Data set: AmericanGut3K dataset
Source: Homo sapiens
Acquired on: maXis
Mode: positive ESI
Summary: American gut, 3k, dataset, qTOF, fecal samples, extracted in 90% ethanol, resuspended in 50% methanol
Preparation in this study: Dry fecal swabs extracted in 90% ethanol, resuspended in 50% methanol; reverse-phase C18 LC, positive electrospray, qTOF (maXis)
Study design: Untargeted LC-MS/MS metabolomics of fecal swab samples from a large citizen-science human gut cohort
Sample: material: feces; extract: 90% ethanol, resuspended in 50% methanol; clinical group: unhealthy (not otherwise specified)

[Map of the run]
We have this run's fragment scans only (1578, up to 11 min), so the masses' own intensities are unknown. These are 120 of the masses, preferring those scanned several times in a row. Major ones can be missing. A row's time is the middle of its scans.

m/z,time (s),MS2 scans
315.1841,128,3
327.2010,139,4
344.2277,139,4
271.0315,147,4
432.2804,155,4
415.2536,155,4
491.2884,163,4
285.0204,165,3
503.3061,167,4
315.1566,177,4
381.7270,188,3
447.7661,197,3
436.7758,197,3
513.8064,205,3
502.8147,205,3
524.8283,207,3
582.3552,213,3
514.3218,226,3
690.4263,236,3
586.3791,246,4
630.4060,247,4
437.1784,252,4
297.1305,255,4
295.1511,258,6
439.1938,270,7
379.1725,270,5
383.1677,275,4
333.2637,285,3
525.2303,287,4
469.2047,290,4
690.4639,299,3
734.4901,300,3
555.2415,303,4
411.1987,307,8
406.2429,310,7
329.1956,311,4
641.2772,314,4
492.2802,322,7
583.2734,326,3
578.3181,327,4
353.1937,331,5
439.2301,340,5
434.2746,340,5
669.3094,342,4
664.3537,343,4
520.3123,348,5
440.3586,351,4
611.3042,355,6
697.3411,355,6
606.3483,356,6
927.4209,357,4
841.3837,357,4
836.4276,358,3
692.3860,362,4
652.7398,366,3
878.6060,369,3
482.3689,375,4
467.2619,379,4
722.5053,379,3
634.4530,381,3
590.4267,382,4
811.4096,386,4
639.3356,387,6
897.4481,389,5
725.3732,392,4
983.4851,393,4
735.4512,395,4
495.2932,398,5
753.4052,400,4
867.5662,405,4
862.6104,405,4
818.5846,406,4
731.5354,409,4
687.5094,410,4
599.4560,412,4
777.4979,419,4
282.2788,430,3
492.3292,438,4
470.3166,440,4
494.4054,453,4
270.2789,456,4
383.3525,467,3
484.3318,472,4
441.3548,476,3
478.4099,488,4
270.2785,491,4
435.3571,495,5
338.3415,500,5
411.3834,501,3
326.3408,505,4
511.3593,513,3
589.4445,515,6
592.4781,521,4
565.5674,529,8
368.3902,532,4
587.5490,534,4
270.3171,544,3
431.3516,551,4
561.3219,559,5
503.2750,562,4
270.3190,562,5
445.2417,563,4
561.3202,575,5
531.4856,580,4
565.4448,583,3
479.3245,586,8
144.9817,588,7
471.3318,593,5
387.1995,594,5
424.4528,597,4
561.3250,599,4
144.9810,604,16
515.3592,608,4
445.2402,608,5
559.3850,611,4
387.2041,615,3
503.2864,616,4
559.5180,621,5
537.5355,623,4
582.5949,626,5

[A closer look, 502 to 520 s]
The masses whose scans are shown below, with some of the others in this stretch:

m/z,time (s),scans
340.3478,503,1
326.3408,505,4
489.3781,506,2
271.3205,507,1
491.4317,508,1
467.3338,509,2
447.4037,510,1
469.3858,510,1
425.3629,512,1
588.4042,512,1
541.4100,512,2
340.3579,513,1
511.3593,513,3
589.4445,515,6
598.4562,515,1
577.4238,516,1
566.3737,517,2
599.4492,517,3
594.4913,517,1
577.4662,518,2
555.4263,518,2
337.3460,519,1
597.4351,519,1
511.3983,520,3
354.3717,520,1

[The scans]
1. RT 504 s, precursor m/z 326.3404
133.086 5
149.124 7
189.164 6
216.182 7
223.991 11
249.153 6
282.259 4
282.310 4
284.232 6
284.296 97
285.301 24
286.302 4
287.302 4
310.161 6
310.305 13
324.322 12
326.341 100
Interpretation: Ion formula C21H44NO+; adduct and structure open. This scan alone may not settle the call.

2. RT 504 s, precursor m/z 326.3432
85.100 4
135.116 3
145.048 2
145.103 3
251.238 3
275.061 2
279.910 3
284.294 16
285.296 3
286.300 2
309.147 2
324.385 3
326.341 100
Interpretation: Ion formula probably C21H44NO+. This scan alone may not settle the call. Confidence 0.83.
Peak formulas, by exact mass: m/z 85.100 C6H13+ | m/z 135.116 C10H15+ | m/z 284.294 C18H38NO+ | m/z 326.341 C21H44NO+ (precursor)

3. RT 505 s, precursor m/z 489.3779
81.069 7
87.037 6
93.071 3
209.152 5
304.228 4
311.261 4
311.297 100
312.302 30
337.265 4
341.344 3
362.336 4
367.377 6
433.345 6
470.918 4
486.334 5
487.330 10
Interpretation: Ion formula C27H53O7+; adduct and structure open. This scan alone may not settle the call.

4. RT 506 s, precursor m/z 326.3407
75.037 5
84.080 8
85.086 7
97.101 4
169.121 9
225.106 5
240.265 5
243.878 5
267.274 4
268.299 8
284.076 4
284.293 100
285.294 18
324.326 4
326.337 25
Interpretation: Ion formula C21H44NO+; adduct and structure open. This scan alone may not settle the call. Confidence 0.91.
Peak formulas, by exact mass: m/z 84.080 C5H10N+ | m/z 97.101 C7H13+ | m/z 268.299 C18H38N+ | m/z 284.293 C18H38NO+
Possible structures for C21H43NO [M+H]+ (probability): N-propan-2-yloctadecanamide, CCCCCCCCCCCCCCCCCC(=O)NC(C)C (0.10) | 16-methyl-N-propan-2-ylheptadecanamide, CC(C)CCCCCCCCCCCCCCC(=O)NC(C)C (0.05) | other (0.85)

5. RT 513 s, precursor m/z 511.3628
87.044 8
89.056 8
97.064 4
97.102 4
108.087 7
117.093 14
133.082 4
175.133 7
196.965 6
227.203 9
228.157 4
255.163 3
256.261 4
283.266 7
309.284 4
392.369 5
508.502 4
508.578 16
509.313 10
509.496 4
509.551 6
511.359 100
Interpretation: Ion formula probably C27H52NaO7+. This ion alone may not settle the call.

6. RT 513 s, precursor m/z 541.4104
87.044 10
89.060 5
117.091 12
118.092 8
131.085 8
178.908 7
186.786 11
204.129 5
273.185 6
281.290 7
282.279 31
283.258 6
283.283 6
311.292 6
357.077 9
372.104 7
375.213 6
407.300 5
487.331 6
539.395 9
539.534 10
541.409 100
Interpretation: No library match. Formula: undetermined. Small ions: 131.085 C10H11+, 117.091 C6H13O2+, 89.060 C4H9O2+, 87.044 C4H7O2+. Often a marker: 89.060 (polyethylene glycol unit); isomers are possible.

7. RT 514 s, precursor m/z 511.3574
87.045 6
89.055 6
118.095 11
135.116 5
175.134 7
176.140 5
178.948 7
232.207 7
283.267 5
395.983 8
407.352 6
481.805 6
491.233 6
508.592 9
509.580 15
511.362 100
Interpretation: Ion formula probably C27H52NaO7+. This ion alone may not settle the call.

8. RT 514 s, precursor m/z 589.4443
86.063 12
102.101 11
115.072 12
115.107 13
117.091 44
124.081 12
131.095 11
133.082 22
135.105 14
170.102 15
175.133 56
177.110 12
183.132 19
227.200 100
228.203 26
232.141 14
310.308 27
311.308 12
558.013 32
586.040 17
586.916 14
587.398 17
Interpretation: Ion formula probably C36H61O6+. This scan alone may not settle the call.

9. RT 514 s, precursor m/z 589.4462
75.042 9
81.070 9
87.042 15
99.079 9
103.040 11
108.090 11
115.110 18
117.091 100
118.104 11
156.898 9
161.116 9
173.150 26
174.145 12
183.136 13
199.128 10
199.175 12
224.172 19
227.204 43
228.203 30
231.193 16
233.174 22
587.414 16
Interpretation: Ion formula probably C36H61O6+. This scan alone may not settle the call.

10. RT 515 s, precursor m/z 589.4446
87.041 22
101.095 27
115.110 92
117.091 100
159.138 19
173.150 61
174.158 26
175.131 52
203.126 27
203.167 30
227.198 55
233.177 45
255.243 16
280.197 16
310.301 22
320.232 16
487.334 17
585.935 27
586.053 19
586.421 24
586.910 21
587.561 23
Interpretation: Ion formula probably C36H61O6+. This scan alone may not settle the call.

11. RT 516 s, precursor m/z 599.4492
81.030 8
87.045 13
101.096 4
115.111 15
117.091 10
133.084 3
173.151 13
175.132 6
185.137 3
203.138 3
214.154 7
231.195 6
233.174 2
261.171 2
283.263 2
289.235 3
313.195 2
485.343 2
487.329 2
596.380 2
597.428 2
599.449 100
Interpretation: Ion formula probably C32H64NaO8+. This scan alone may not settle the call. Confidence 0.74.
Peak formulas, by exact mass: m/z 81.030 C3H6NaO+ | m/z 87.045 C4H7O2+ | m/z 101.096 C6H13O+ | m/z 115.111 C7H15O+ | m/z 117.091 C6H13O2+ | m/z 175.132 C9H19O3+ | m/z 231.195 C13H27O3+ | m/z 233.174 C12H25O4+ | m/z 261.171 C13H25O5+ | m/z 283.263 C18H35O2+ | m/z 485.343 C25H50NaO7+ | m/z 599.449 C32H64NaO8+ (precursor)

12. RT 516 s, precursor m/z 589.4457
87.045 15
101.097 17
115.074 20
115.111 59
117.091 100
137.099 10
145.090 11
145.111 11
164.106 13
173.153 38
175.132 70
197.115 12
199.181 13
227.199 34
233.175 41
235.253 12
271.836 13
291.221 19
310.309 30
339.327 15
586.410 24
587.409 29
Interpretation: Ion formula probably C36H61O6+. Confidence 0.54.
Peak formulas, by exact mass: m/z 101.097 C6H13O+ | m/z 115.074 C6H11O2+ | m/z 115.111 C7H15O+ | m/z 117.091 C6H13O2+ | m/z 173.153 C10H21O2+ | m/z 175.132 C9H19O3+ | m/z 227.199 C14H27O2+ | m/z 233.175 C12H25O4+ | m/z 339.327 C22H43O2+

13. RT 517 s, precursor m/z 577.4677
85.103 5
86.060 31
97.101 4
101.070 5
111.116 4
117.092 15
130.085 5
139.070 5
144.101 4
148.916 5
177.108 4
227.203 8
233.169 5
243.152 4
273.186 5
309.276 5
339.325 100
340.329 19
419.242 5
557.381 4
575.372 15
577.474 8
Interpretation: Ion formula probably C32H65O8+. This scan alone may not settle the call. Confidence 0.81.
Peak formulas, by exact mass: m/z 97.101 C7H13+ | m/z 117.092 C6H13O2+ | m/z 273.186 C18H25O2+ | m/z 339.325 C22H43O2+
Possible structures for C32H64O8 [M+H]+ (probability): CCCCCCCCCCCCCCCCCC(=O)OCCCCOCCOCCOCCOCCOCCO (0.10) | CCCCCCCCC=CCCCCCCCCOCCOCCOCCOCCOCCOCCOCCO (0.03) | other (0.87)

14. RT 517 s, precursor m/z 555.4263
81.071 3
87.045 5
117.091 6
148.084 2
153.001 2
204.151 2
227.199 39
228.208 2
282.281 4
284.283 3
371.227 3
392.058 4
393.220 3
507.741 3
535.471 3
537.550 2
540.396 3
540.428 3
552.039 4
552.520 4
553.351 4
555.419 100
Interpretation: Ion formula probably C30H60NaO7+. This scan alone may not settle the call. Confidence 0.70.
Peak formulas, by exact mass: m/z 117.091 C6H13O2+ | m/z 227.199 C14H27O2+ | m/z 555.419 C30H60NaO7+ (precursor)
Possible structures for C30H60O7 [M+Na]+ (probability): CCCCCCCCCCCC(=O)OCCOCCOCCOCCOCCOCCCCCCCC (0.42) | other (0.58)

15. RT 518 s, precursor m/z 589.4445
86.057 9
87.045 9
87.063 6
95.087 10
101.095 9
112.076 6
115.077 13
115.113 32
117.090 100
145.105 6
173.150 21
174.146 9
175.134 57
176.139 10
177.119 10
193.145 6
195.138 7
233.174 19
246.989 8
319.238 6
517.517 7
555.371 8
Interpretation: Ion formula probably C36H61O6+. This scan alone may not settle the call.

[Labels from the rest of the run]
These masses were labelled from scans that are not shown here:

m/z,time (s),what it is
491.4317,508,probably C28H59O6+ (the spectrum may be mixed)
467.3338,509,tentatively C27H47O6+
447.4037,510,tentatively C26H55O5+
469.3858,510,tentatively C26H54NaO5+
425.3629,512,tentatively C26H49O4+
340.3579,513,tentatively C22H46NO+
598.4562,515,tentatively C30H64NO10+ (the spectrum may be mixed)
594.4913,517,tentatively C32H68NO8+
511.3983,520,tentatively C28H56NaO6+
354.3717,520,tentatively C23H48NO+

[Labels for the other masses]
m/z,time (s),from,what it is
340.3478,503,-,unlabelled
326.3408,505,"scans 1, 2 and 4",probably C21H44NO+
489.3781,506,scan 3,probably C27H53O7+
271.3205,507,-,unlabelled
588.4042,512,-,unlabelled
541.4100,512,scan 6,unlabelled
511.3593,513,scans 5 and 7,tentatively C27H52NaO7+
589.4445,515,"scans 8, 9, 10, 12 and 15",tentatively C36H61O6+
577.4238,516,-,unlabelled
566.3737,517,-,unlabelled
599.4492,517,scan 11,tentatively C32H64NaO8+
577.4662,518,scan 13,tentatively C32H65O8+
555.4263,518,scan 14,tentatively C30H60NaO7+
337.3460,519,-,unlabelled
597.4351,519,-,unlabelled